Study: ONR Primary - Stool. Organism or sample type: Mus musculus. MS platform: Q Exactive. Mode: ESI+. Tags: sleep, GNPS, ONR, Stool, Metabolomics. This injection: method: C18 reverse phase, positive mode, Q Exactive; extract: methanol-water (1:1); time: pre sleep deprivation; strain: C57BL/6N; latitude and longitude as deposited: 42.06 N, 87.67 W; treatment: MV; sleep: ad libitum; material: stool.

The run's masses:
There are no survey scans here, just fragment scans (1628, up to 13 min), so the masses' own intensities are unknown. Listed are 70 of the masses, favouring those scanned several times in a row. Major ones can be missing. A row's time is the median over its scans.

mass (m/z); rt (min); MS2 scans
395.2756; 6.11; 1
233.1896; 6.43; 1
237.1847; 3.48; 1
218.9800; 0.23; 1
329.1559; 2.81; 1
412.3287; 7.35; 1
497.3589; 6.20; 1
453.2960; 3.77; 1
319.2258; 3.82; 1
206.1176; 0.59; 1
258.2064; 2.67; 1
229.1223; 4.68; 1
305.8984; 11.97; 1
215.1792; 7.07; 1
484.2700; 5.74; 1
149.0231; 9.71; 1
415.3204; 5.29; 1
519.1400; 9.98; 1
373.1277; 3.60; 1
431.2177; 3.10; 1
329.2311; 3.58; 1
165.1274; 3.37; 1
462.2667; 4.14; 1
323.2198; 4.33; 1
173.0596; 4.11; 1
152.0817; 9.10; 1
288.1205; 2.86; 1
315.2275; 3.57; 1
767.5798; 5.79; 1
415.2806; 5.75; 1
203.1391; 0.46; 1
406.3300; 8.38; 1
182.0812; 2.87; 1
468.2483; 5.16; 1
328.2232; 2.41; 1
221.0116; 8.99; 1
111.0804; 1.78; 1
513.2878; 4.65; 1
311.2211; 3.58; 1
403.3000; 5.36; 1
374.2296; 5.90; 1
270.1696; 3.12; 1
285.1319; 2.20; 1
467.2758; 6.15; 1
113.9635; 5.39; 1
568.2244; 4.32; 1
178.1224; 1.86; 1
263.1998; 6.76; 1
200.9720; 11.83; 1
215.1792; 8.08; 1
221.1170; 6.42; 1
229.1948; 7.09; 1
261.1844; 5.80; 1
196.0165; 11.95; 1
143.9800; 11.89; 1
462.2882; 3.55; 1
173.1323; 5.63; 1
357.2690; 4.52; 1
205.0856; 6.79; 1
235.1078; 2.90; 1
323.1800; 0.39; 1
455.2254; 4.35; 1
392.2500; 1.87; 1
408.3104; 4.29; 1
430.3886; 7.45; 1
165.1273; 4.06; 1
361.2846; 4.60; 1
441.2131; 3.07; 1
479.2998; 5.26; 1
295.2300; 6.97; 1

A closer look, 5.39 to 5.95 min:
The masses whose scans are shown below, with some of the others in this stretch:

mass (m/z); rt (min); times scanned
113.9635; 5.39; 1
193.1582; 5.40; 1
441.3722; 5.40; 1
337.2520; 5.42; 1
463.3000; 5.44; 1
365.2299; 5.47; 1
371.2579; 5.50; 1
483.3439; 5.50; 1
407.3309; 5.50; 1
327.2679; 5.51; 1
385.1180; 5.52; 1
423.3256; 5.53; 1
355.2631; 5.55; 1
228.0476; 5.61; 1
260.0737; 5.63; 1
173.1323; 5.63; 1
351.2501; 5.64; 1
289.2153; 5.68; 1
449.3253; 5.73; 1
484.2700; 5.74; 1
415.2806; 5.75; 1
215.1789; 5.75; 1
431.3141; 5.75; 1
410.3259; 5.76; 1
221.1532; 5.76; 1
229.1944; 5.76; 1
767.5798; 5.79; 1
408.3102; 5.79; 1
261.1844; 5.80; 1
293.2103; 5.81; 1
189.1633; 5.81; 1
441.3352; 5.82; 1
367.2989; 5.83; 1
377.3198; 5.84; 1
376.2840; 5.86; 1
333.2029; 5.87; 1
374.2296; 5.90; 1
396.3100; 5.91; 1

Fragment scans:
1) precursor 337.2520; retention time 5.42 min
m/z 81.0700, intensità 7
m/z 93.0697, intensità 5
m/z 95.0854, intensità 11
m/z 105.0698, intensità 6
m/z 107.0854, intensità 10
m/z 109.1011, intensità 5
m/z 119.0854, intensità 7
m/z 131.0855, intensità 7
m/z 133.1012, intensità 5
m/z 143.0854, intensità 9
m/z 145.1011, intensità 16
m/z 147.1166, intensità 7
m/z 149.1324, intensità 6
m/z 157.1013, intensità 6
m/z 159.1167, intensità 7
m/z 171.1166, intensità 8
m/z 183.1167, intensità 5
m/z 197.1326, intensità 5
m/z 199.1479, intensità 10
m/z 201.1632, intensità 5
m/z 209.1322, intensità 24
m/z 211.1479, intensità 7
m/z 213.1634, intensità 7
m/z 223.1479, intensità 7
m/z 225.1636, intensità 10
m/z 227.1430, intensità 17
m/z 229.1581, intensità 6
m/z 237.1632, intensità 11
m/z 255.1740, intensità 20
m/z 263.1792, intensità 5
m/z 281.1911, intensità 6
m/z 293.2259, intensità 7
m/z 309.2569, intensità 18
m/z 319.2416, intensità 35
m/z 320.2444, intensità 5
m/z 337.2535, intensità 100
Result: Ion formula C24H33O+; adduct and structure open.
Peaks:
- m/z 81.0700 C6H9+
- m/z 93.0697 C7H9+
- m/z 95.0854 C7H11+
- m/z 105.0698 C8H9+
- m/z 107.0854 C8H11+
- m/z 109.1011 C8H13+
- m/z 119.0854 C9H11+
- m/z 131.0855 C10H11+
- m/z 133.1012 C10H13+
- m/z 143.0854 C11H11+ (C13H22O lost)
- m/z 145.1011 C11H13+ (C13H20O lost)
- m/z 147.1166 C11H15+ (C13H18O lost)
- m/z 149.1324 C11H17+ (C13H16O lost)
- m/z 157.1013 C12H13+ (C12H20O lost)
- m/z 159.1167 C12H15+ (C12H18O lost)
- m/z 171.1166 C13H15+ (C11H18O lost)
- m/z 183.1167 C14H15+ (C10H18O lost)
- m/z 197.1326 C15H17+ (C9H16O lost)
- m/z 199.1479 C15H19+ (C9H14O lost)
- m/z 201.1632 C15H21+ (C9H12O lost)
- m/z 209.1322 C16H17+ (C8H16O lost)
- m/z 211.1479 C16H19+ (C8H14O lost)
- m/z 213.1634 C16H21+ (C8H12O lost)
- m/z 223.1479 C17H19+ (C7H14O lost)
- m/z 225.1636 C17H21+ (C7H12O lost)
- m/z 227.1430 C16H19O+ (C8H14 lost)
- m/z 229.1581 C16H21O+ (C8H12 lost)
- m/z 237.1632 C18H21+ (C6H12O lost)
- m/z 255.1740 C18H23O+ (C6H10 lost)
- m/z 263.1792 C20H23+ (C4H10O lost)
- m/z 293.2259 C22H29+ (C2H4O lost)
- m/z 309.2569 C23H33+ (CO lost)
- m/z 319.2416 C24H31+ (H2O lost)
- m/z 337.2535 C24H33O+ (precursor)

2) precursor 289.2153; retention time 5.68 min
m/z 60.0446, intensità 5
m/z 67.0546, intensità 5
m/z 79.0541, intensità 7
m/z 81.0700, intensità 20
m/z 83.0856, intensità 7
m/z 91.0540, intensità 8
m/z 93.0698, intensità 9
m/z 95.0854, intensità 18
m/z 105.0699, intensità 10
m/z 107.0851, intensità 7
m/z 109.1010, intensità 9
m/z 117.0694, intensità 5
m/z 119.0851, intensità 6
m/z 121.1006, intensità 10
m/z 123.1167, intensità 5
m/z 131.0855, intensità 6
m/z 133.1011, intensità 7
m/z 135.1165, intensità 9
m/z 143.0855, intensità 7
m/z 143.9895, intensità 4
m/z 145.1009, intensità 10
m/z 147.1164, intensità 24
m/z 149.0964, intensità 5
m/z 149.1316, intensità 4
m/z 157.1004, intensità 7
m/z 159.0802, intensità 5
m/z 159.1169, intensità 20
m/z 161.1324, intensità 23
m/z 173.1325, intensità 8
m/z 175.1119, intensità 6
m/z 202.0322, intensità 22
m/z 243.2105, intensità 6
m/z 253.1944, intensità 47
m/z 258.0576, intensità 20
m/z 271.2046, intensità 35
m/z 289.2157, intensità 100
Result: Ion formula C19H29O2+; adduct and structure open.
Peaks:
- m/z 67.0546 C5H7+
- m/z 79.0541 C6H7+
- m/z 81.0700 C6H9+
- m/z 83.0856 C6H11+
- m/z 91.0540 C7H7+ (C12H22O2 lost)
- m/z 93.0698 C7H9+ (C12H20O2 lost)
- m/z 95.0854 C7H11+ (C12H18O2 lost)
- m/z 105.0699 C8H9+ (C11H20O2 lost)
- m/z 107.0851 C8H11+ (C11H18O2 lost)
- m/z 109.1010 C8H13+ (C11H16O2 lost)
- m/z 117.0694 C9H9+ (C10H20O2 lost)
- m/z 119.0851 C9H11+ (C10H18O2 lost)
- m/z 121.1006 C9H13+ (C10H16O2 lost)
- m/z 123.1167 C9H15+ (C10H14O2 lost)
- m/z 131.0855 C10H11+ (C9H18O2 lost)
- m/z 133.1011 C10H13+ (C9H16O2 lost)
- m/z 135.1165 C10H15+ (C9H14O2 lost)
- m/z 143.0855 C11H11+ (C8H18O2 lost)
- m/z 145.1009 C11H13+ (C8H16O2 lost)
- m/z 147.1164 C11H15+ (C8H14O2 lost)
- m/z 149.0964 C10H13O+ (C9H16O lost)
- m/z 149.1316 C11H17+ (C8H12O2 lost)
- m/z 157.1004 C12H13+ (C7H16O2 lost)
- m/z 159.0802 C11H11O+ (C8H18O lost)
- m/z 159.1169 C12H15+ (C7H14O2 lost)
- m/z 161.1324 C12H17+ (C7H12O2 lost)
- m/z 173.1325 C13H17+ (C6H12O2 lost)
- m/z 175.1119 C12H15O+ (C7H14O lost)
- m/z 243.2105 C18H27+ (CH2O2 lost)
- m/z 253.1944 C19H25+ (2 H2O lost)
- m/z 271.2046 C19H27O+ (H2O lost)
- m/z 289.2157 C19H29O2+ (precursor)

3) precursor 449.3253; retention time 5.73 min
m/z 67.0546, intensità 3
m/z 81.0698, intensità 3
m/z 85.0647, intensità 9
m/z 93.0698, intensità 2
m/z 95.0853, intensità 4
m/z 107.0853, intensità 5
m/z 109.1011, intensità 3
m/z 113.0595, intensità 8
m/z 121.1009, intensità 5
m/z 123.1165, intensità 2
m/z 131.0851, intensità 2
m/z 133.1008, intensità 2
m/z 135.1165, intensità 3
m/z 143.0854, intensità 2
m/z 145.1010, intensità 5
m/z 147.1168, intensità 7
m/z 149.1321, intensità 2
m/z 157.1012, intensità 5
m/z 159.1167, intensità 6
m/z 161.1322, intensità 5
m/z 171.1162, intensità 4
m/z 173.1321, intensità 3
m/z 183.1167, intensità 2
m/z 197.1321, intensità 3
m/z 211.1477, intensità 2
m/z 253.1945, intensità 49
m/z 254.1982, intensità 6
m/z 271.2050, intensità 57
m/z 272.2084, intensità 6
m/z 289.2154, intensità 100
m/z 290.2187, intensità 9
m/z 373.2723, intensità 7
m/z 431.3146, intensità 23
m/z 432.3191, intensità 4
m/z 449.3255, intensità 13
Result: Ion formula C27H45O5+; adduct and structure open. Likely class: Steroids and steroid derivatives.
Peaks:
- m/z 85.0647 C5H9O+
- m/z 107.0853 C8H11+
- m/z 113.0595 C6H9O2+
- m/z 121.1009 C9H13+
- m/z 145.1010 C11H13+
- m/z 147.1168 C11H15+
- m/z 157.1012 C12H13+
- m/z 159.1167 C12H15+
- m/z 161.1322 C12H17+
- m/z 271.2050 C19H27O+ (C8H18O4 lost)
- m/z 289.2154 C19H29O2+ (C8H16O3 lost)
- m/z 373.2723 C24H37O3+ (C3H8O2 lost)
- m/z 431.3146 C27H43O4+ (H2O lost)
- m/z 449.3255 C27H45O5+ (precursor)

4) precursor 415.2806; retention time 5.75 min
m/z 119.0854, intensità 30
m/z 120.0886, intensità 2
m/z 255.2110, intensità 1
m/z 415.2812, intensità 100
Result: Likely Deoxycholic acid, CC(CCC(=O)O)C1CCC2C3CCC4CC(O)CCC4(C)C3CC(O)C12C (C24H40O4, [M+Na]+). A better scan would help confirm this.
Peaks:
- m/z 119.0854 C9H11+
- m/z 415.2812 C24H40NaO4+ (precursor)
Structure candidates for C24H40O4 [M+Na]+, most likely first:
- 70% Deoxycholic acid, CC(CCC(=O)O)C1CCC2C3CCC4CC(O)CCC4(C)C3CC(O)C12C
- 8% ChenoDeoxyCholic acid, CC(CCC(=O)O)C1CCC2C3C(O)CC4CC(O)CCC4(C)C3CCC12C
- 22% something else

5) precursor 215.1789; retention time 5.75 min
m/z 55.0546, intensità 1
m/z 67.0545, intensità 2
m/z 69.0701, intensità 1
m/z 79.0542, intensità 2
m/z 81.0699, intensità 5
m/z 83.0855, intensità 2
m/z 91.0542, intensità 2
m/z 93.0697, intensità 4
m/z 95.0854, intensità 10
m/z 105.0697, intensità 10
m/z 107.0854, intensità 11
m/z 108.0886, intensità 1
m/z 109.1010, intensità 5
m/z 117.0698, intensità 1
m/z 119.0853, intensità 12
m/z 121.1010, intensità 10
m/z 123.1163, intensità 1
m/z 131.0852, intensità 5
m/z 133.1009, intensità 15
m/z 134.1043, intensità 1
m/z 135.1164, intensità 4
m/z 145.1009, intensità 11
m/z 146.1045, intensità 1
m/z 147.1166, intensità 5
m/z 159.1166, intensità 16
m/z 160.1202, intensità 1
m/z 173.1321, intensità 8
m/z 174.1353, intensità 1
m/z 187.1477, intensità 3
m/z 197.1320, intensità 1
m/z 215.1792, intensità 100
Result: Ion formula C16H23+; adduct and structure open.
Peaks:
- m/z 55.0546 C4H7+ (C12H16 lost)
- m/z 67.0545 C5H7+ (C11H16 lost)
- m/z 69.0701 C5H9+ (C11H14 lost)
- m/z 79.0542 C6H7+ (C10H16 lost)
- m/z 81.0699 C6H9+ (C10H14 lost)
- m/z 83.0855 C6H11+ (C10H12 lost)
- m/z 91.0542 C7H7+ (C9H16 lost)
- m/z 93.0697 C7H9+ (C9H14 lost)
- m/z 95.0854 C7H11+ (C9H12 lost)
- m/z 105.0697 C8H9+ (C8H14 lost)
- m/z 107.0854 C8H11+ (C8H12 lost)
- m/z 109.1010 C8H13+ (C8H10 lost)
- m/z 117.0698 C9H9+ (C7H14 lost)
- m/z 119.0853 C9H11+ (C7H12 lost)
- m/z 121.1010 C9H13+ (C7H10 lost)
- m/z 123.1163 C9H15+ (C7H8 lost)
- m/z 131.0852 C10H11+ (C6H12 lost)
- m/z 133.1009 C10H13+ (C6H10 lost)
- m/z 135.1164 C10H15+ (C6H8 lost)
- m/z 145.1009 C11H13+ (C5H10 lost)
- m/z 147.1166 C11H15+ (C5H8 lost)
- m/z 159.1166 C12H15+ (C4H8 lost)
- m/z 173.1321 C13H17+ (C3H6 lost)
- m/z 187.1477 C14H19+ (C2H4 lost)
- m/z 215.1792 C16H23+ (precursor)

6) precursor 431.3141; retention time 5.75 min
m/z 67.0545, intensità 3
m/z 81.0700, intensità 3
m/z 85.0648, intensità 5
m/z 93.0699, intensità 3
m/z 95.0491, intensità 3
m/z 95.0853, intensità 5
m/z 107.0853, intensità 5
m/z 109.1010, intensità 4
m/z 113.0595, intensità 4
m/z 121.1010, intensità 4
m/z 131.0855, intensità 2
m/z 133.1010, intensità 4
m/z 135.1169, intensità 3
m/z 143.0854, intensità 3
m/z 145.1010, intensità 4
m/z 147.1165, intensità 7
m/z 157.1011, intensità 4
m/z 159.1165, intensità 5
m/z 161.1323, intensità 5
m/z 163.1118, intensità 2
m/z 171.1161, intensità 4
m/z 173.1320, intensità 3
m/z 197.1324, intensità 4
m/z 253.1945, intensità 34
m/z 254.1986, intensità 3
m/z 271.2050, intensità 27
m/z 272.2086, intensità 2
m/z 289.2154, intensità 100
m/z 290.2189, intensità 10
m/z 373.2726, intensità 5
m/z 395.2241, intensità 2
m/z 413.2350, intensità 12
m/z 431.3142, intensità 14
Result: Ion formula C27H43O4+; adduct and structure open.
Peaks:
- m/z 85.0648 C5H9O+
- m/z 95.0853 C7H11+
- m/z 107.0853 C8H11+
- m/z 113.0595 C6H9O2+
- m/z 145.1010 C11H13+
- m/z 147.1165 C11H15+
- m/z 157.1011 C12H13+
- m/z 159.1165 C12H15+
- m/z 161.1323 C12H17+
- m/z 253.1945 C19H25+ (C8H18O4 lost)
- m/z 271.2050 C19H27O+ (C8H16O3 lost)
- m/z 289.2154 C19H29O2+ (C8H14O2 lost)
- m/z 373.2726 C24H37O3+ (C3H6O lost)
- m/z 431.3142 C27H43O4+ (precursor)

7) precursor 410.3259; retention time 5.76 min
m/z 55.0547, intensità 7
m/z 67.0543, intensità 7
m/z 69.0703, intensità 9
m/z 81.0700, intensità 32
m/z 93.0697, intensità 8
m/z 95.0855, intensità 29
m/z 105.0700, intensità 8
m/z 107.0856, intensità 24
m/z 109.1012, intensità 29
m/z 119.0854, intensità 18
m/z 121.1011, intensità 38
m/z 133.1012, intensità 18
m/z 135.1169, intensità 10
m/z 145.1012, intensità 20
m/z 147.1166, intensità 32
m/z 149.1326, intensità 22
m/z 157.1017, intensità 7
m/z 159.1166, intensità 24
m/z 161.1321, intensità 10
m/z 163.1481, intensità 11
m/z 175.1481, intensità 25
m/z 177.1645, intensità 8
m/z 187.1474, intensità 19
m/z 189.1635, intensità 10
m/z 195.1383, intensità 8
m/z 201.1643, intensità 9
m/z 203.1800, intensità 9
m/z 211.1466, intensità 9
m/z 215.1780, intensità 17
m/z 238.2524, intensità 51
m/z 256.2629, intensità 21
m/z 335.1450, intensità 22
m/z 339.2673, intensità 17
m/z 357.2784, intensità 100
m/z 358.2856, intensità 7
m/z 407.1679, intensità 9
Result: Elutes with scan 4, and together they fit one molecule, C24H40O4, as [M+Na]+ there and [M+NH4]+ here. That would make the ion C24H44NO4+.
Peaks:
- m/z 55.0547 C4H7+
- m/z 67.0543 C5H7+
- m/z 69.0703 C5H9+
- m/z 81.0700 C6H9+
- m/z 93.0697 C7H9+
- m/z 95.0855 C7H11+
- m/z 105.0700 C8H9+
- m/z 107.0856 C8H11+
- m/z 109.1012 C8H13+
- m/z 119.0854 C9H11+
- m/z 121.1011 C9H13+
- m/z 133.1012 C10H13+
- m/z 135.1169 C10H15+
- m/z 145.1012 C11H13+
- m/z 147.1166 C11H15+
- m/z 149.1326 C11H17+
- m/z 157.1017 C12H13+
- m/z 159.1166 C12H15+
- m/z 161.1321 C12H17+
- m/z 163.1481 C12H19+
- m/z 175.1481 C13H19+
- m/z 177.1645 C13H21+
- m/z 187.1474 C14H19+
- m/z 189.1635 C14H21+
- m/z 195.1383 C12H19O2+
- m/z 201.1643 C15H21+
- m/z 203.1800 C15H23+
- m/z 238.2524 C16H32N+ (C8H12O4 lost)
- m/z 256.2629 C16H34NO+ (C8H10O3 lost)
- m/z 339.2673 C24H35O+
- m/z 357.2784 C24H37O2+ (2 H2O + NH3 lost)

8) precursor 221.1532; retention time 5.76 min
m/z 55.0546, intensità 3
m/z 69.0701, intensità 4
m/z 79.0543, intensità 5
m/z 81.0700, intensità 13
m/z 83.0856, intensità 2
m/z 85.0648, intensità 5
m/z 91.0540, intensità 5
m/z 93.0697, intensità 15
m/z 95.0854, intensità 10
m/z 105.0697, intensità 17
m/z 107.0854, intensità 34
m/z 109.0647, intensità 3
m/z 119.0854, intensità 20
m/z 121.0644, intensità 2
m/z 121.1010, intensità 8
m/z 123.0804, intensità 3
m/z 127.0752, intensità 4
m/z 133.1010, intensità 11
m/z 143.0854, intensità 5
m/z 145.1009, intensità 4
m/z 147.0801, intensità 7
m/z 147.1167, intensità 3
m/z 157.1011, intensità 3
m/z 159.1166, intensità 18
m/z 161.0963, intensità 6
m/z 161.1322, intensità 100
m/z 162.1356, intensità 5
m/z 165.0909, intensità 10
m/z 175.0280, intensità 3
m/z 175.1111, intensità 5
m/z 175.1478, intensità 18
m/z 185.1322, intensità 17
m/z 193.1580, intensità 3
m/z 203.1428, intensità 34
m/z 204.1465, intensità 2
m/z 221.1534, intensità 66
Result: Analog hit: Walleminone | C=C1CC(O)C(O)C(C)C(=O)CC2C1CC2(C)C | [M+H-H2O]+ | delta -14.0157 | -CH2. Ion formula C14H21O2+. The link is tentative.
Peaks:
- m/z 55.0546 C4H7+ (C10H14O2 lost)
- m/z 69.0701 C5H9+ (C9H12O2 lost)
- m/z 79.0543 C6H7+ (C8H14O2 lost)
- m/z 81.0700 C6H9+ (C8H12O2 lost)
- m/z 91.0540 C7H7+ (C7H14O2 lost)
- m/z 93.0697 C7H9+ (C7H12O2 lost)
- m/z 95.0854 C7H11+ (C7H10O2 lost)
- m/z 105.0697 C8H9+ (C6H12O2 lost)
- m/z 107.0854 C8H11+ (C6H10O2 lost)
- m/z 109.0647 C7H9O+ (C7H12O lost)
- m/z 119.0854 C9H11+ (C5H10O2 lost)
- m/z 121.0644 C8H9O+ (C6H12O lost)
- m/z 121.1010 C9H13+ (C5H8O2 lost)
- m/z 123.0804 C8H11O+ (C6H10O lost)
- m/z 127.0752 C7H11O2+ (C7H10 lost)
- m/z 133.1010 C10H13+ (C4H8O2 lost)
- m/z 143.0854 C11H11+
- m/z 145.1009 C11H13+ (C3H8O2 lost)
- m/z 147.0801 C10H11O+ (C4H10O lost)
- m/z 147.1167 C11H15+ (C3H6O2 lost)
- m/z 157.1011 C12H13+
- m/z 159.1166 C12H15+ (C2H6O2 lost)
- m/z 161.0963 C11H13O+ (C3H8O lost)
- m/z 161.1322 C12H17+ (C2H4O2 lost)
- m/z 165.0909 C10H13O2+ (C4H8 lost)
- m/z 175.1111 C12H15O+ (C2H6O lost)
- m/z 175.1478 C13H19+ (CH2O2 lost)
- m/z 185.1322 C14H17+ (2 H2O lost)
- m/z 203.1428 C14H19O+ (H2O lost)
- m/z 221.1534 C14H21O2+ (precursor)

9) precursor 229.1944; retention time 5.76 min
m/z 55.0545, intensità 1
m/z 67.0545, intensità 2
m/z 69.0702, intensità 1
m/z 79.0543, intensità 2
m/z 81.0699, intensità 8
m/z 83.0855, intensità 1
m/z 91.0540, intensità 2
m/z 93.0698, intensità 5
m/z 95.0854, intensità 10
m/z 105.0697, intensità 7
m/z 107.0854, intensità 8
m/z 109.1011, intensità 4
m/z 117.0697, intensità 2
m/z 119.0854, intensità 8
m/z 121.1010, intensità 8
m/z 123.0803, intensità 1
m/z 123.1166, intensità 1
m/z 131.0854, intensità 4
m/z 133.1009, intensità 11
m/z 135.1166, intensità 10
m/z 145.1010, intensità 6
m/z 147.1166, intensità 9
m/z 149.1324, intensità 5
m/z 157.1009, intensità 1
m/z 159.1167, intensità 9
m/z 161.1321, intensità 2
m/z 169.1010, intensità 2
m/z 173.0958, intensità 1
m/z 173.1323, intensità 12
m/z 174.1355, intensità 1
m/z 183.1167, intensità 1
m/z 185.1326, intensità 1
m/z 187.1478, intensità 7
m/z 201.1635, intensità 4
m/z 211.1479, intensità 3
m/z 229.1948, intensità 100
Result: Ion formula C17H25+; adduct and structure open.
Peaks:
- m/z 55.0545 C4H7+ (C13H18 lost)
- m/z 67.0545 C5H7+ (C12H18 lost)
- m/z 69.0702 C5H9+ (C12H16 lost)
- m/z 79.0543 C6H7+ (C11H18 lost)
- m/z 81.0699 C6H9+ (C11H16 lost)
- m/z 83.0855 C6H11+ (C11H14 lost)
- m/z 91.0540 C7H7+ (C10H18 lost)
- m/z 93.0698 C7H9+ (C10H16 lost)
- m/z 95.0854 C7H11+ (C10H14 lost)
- m/z 105.0697 C8H9+ (C9H16 lost)
- m/z 107.0854 C8H11+ (C9H14 lost)
- m/z 109.1011 C8H13+ (C9H12 lost)
- m/z 117.0697 C9H9+ (C8H16 lost)
- m/z 119.0854 C9H11+ (C8H14 lost)
- m/z 121.1010 C9H13+ (C8H12 lost)
- m/z 123.1166 C9H15+ (C8H10 lost)
- m/z 131.0854 C10H11+ (C7H14 lost)
- m/z 133.1009 C10H13+ (C7H12 lost)
- m/z 135.1166 C10H15+ (C7H10 lost)
- m/z 145.1010 C11H13+ (C6H12 lost)
- m/z 147.1166 C11H15+ (C6H10 lost)
- m/z 149.1324 C11H17+ (C6H8 lost)
- m/z 157.1009 C12H13+ (C5H12 lost)
- m/z 159.1167 C12H15+ (C5H10 lost)
- m/z 161.1321 C12H17+ (C5H8 lost)
- m/z 173.1323 C13H17+ (C4H8 lost)
- m/z 185.1326 C14H17+ (C3H8 lost)
- m/z 187.1478 C14H19+ (C3H6 lost)
- m/z 201.1635 C15H21+ (C2H4 lost)
- m/z 229.1948 C17H25+ (precursor)

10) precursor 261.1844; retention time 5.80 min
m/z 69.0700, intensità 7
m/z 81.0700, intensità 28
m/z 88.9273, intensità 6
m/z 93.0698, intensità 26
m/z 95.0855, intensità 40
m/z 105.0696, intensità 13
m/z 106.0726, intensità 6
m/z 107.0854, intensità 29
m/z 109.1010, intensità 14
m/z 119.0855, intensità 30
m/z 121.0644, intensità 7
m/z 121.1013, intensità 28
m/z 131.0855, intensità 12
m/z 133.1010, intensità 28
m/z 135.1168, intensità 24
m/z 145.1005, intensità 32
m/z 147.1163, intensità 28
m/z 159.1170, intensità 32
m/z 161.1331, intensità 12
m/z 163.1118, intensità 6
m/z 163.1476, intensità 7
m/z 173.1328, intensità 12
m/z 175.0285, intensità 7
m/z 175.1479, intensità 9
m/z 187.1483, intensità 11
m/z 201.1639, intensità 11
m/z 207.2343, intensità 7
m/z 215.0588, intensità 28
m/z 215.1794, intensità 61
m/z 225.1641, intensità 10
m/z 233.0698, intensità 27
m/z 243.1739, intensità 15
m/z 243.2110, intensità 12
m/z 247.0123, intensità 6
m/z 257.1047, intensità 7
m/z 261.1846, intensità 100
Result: Ion formula C17H25O2+; adduct and structure open. Possibly formed in the source.
Peaks:
- m/z 69.0700 C5H9+ (C12H16O2 lost)
- m/z 81.0700 C6H9+ (C11H16O2 lost)
- m/z 93.0698 C7H9+ (C10H16O2 lost)
- m/z 95.0855 C7H11+ (C10H14O2 lost)
- m/z 105.0696 C8H9+ (C9H16O2 lost)
- m/z 107.0854 C8H11+ (C9H14O2 lost)
- m/z 109.1010 C8H13+ (C9H12O2 lost)
- m/z 119.0855 C9H11+ (C8H14O2 lost)
- m/z 121.0644 C8H9O+ (C9H16O lost)
- m/z 121.1013 C9H13+ (C8H12O2 lost)
- m/z 131.0855 C10H11+ (C7H14O2 lost)
- m/z 133.1010 C10H13+ (C7H12O2 lost)
- m/z 135.1168 C10H15+ (C7H10O2 lost)
- m/z 145.1005 C11H13+ (C6H12O2 lost)
- m/z 147.1163 C11H15+ (C6H10O2 lost)
- m/z 159.1170 C12H15+ (C5H10O2 lost)
- m/z 161.1331 C12H17+ (C5H8O2 lost)
- m/z 163.1118 C11H15O+ (C6H10O lost)
- m/z 163.1476 C12H19+ (C5H6O2 lost)
- m/z 173.1328 C13H17+ (C4H8O2 lost)
- m/z 175.1479 C13H19+ (C4H6O2 lost)
- m/z 187.1483 C14H19+ (C3H6O2 lost)
- m/z 201.1639 C15H21+ (C2H4O2 lost)
- m/z 215.1794 C16H23+ (CH2O2 lost)
- m/z 225.1641 C17H21+ (2 H2O lost)
- m/z 243.1739 C17H23O+ (H2O lost)
- m/z 261.1846 C17H25O2+ (precursor)

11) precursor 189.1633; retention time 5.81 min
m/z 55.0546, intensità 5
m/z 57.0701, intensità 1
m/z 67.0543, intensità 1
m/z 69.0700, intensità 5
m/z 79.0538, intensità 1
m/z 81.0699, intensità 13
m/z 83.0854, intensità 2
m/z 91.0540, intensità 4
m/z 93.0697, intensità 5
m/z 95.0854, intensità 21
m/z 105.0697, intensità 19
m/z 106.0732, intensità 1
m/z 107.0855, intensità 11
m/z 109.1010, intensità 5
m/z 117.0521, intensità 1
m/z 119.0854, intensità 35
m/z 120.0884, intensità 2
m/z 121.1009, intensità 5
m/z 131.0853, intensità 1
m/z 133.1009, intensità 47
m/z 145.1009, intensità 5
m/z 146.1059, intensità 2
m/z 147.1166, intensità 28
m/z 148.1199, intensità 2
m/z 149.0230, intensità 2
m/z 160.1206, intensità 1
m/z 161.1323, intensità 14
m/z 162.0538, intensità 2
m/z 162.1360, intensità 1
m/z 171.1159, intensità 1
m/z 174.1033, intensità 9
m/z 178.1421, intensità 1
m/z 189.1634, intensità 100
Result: Ion formula C14H21+; adduct and structure open.
Peaks:
- m/z 55.0546 C4H7+ (C10H14 lost)
- m/z 69.0700 C5H9+ (C9H12 lost)
- m/z 81.0699 C6H9+ (C8H12 lost)
- m/z 83.0854 C6H11+ (C8H10 lost)
- m/z 91.0540 C7H7+ (C7H14 lost)
- m/z 93.0697 C7H9+ (C7H12 lost)
- m/z 95.0854 C7H11+ (C7H10 lost)
- m/z 105.0697 C8H9+ (C6H12 lost)
- m/z 107.0855 C8H11+ (C6H10 lost)
- m/z 109.1010 C8H13+ (C6H8 lost)
- m/z 119.0854 C9H11+ (C5H10 lost)
- m/z 121.1009 C9H13+ (C5H8 lost)
- m/z 133.1009 C10H13+ (C4H8 lost)
- m/z 145.1009 C11H13+ (C3H8 lost)
- m/z 147.1166 C11H15+ (C3H6 lost)
- m/z 161.1323 C12H17+ (C2H4 lost)
- m/z 189.1634 C14H21+ (precursor)

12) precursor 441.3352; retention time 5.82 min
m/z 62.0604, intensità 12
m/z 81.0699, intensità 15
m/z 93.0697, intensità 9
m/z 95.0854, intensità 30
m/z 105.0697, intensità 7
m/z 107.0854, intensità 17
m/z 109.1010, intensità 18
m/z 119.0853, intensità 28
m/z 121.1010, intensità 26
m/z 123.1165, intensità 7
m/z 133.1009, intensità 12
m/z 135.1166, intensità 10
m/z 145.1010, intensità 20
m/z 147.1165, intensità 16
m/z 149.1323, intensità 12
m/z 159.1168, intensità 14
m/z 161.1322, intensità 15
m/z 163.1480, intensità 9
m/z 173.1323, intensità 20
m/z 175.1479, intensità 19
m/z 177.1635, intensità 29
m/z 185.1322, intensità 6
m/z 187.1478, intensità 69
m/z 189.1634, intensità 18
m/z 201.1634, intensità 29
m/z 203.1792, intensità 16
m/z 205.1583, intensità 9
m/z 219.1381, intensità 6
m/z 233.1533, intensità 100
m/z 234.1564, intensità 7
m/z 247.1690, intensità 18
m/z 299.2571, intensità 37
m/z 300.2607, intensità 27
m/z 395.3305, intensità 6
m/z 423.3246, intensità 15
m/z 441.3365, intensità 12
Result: Ion formula C29H45O3+; adduct and structure open.
Peaks:
- m/z 81.0699 C6H9+
- m/z 93.0697 C7H9+
- m/z 95.0854 C7H11+
- m/z 105.0697 C8H9+
- m/z 107.0854 C8H11+
- m/z 109.1010 C8H13+
- m/z 119.0853 C9H11+
- m/z 121.1010 C9H13+
- m/z 123.1165 C9H15+
- m/z 133.1009 C10H13+
- m/z 135.1166 C10H15+
- m/z 145.1010 C11H13+
- m/z 147.1165 C11H15+
- m/z 149.1323 C11H17+
- m/z 159.1168 C12H15+
- m/z 161.1322 C12H17+
- m/z 163.1480 C12H19+
- m/z 173.1323 C13H17+
- m/z 175.1479 C13H19+
- m/z 177.1635 C13H21+
- m/z 185.1322 C14H17+
- m/z 187.1478 C14H19+
- m/z 189.1634 C14H21+
- m/z 201.1634 C15H21+
- m/z 203.1792 C15H23+
- m/z 205.1583 C14H21O+
- m/z 219.1381 C14H19O2+
- m/z 233.1533 C15H21O2+
- m/z 247.1690 C16H23O2+ (C13H22O lost)
- m/z 299.2571 C18H35O3+ (C11H10 lost)
- m/z 395.3305 C28H43O+ (CH2O2 lost)
- m/z 423.3246 C29H43O2+ (H2O lost)
- m/z 441.3365 C29H45O3+ (precursor)

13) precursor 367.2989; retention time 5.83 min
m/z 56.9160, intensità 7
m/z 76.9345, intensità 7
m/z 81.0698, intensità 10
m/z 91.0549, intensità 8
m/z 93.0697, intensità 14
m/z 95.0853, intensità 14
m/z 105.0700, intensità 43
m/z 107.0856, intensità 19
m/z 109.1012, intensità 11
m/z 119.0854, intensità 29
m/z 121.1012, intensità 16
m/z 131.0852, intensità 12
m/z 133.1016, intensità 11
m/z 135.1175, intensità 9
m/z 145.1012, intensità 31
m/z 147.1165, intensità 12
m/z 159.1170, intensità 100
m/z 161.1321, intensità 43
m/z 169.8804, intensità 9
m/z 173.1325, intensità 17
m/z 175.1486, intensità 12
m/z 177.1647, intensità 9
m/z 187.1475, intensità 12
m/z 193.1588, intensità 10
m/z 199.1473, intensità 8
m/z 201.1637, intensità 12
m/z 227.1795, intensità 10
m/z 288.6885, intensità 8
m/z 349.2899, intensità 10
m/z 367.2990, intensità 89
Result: Ion formula C26H39O+; adduct and structure open.
Peaks:
- m/z 81.0698 C6H9+
- m/z 91.0549 C7H7+
- m/z 93.0697 C7H9+
- m/z 95.0853 C7H11+
- m/z 105.0700 C8H9+
- m/z 107.0856 C8H11+
- m/z 109.1012 C8H13+
- m/z 119.0854 C9H11+
- m/z 121.1012 C9H13+
- m/z 131.0852 C10H11+
- m/z 133.1016 C10H13+
- m/z 135.1175 C10H15+
- m/z 145.1012 C11H13+
- m/z 147.1165 C11H15+
- m/z 159.1170 C12H15+
- m/z 161.1321 C12H17+
- m/z 173.1325 C13H17+ (C13H22O lost)
- m/z 175.1486 C13H19+ (C13H20O lost)
- m/z 187.1475 C14H19+ (C12H20O lost)
- m/z 193.1588 C13H21O+ (C13H18 lost)
- m/z 199.1473 C15H19+ (C11H20O lost)
- m/z 201.1637 C15H21+ (C11H18O lost)
- m/z 227.1795 C17H23+ (C9H16O lost)
- m/z 349.2899 C26H37+ (H2O lost)
- m/z 367.2990 C26H39O+ (precursor)

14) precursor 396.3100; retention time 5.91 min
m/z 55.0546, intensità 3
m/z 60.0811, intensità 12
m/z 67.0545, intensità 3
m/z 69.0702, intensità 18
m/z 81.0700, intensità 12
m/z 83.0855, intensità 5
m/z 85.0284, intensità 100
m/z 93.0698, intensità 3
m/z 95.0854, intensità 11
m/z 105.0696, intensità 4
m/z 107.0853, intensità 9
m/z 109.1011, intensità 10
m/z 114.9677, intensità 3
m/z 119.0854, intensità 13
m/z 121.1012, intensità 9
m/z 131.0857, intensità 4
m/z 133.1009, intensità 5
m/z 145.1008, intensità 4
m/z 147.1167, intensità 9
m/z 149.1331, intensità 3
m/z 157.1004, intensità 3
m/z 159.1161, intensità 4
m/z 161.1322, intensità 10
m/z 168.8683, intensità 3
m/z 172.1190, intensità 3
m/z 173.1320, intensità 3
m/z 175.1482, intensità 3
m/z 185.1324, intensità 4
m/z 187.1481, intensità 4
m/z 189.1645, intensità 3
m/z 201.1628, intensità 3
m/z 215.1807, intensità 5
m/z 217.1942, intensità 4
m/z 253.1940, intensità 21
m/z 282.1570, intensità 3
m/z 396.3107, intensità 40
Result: Ion formula C23H42NO4+; adduct and structure open.
Peaks:
- m/z 60.0811 C3H10N+
- m/z 69.0702 C5H9+
- m/z 81.0700 C6H9+
- m/z 83.0855 C6H11+
- m/z 85.0284 C4H5O2+
- m/z 95.0854 C7H11+
- m/z 105.0696 C8H9+
- m/z 107.0853 C8H11+
- m/z 109.1011 C8H13+
- m/z 119.0854 C9H11+
- m/z 121.1012 C9H13+
- m/z 133.1009 C10H13+
- m/z 145.1008 C11H13+
- m/z 147.1167 C11H15+
- m/z 161.1322 C12H17+
- m/z 187.1481 C14H19+
- m/z 396.3107 C23H42NO4+ (precursor)

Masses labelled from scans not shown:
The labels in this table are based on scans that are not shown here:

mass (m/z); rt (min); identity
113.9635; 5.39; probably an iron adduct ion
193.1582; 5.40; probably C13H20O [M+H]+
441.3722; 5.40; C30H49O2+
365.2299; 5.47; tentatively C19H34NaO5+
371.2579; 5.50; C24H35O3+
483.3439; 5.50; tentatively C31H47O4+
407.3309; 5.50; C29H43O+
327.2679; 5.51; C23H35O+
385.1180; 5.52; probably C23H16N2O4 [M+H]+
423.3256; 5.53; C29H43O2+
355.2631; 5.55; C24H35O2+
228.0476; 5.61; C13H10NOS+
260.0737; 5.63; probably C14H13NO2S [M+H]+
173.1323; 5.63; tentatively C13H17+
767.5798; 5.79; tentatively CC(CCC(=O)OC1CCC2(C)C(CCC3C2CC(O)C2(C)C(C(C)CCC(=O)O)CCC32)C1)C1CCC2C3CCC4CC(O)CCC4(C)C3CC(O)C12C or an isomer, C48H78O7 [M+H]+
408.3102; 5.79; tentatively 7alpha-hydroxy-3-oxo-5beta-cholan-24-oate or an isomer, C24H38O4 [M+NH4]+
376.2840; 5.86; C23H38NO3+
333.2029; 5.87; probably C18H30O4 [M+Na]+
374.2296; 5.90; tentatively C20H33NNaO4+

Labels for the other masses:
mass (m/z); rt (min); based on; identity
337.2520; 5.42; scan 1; C24H33O+
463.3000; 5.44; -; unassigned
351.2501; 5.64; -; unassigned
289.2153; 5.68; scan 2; C19H29O2+
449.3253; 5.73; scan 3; C27H45O5+
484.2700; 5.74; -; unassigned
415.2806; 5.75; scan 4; likely Deoxycholic acid, C24H40O4 [M+Na]+
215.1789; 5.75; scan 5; C16H23+
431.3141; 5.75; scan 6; C27H43O4+
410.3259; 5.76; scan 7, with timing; probably [M+NH4]+ of the molecule that gives 415.2806 (likely Deoxycholic acid)
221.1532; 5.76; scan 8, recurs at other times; C14H21O2+ (perhaps background, or a peak's tail)
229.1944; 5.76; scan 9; C17H25+
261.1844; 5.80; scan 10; C17H25O2+
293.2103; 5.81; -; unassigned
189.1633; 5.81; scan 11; C14H21+
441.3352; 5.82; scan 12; C29H45O3+
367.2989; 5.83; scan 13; C26H39O+
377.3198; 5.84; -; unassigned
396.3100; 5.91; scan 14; C23H42NO4+

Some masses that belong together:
- At 5.75 min, 2 masses probably come from one molecule, likely Deoxycholic acid (C24H40O4): 415.2806 [M+Na]+ and 410.3259 [M+NH4]+.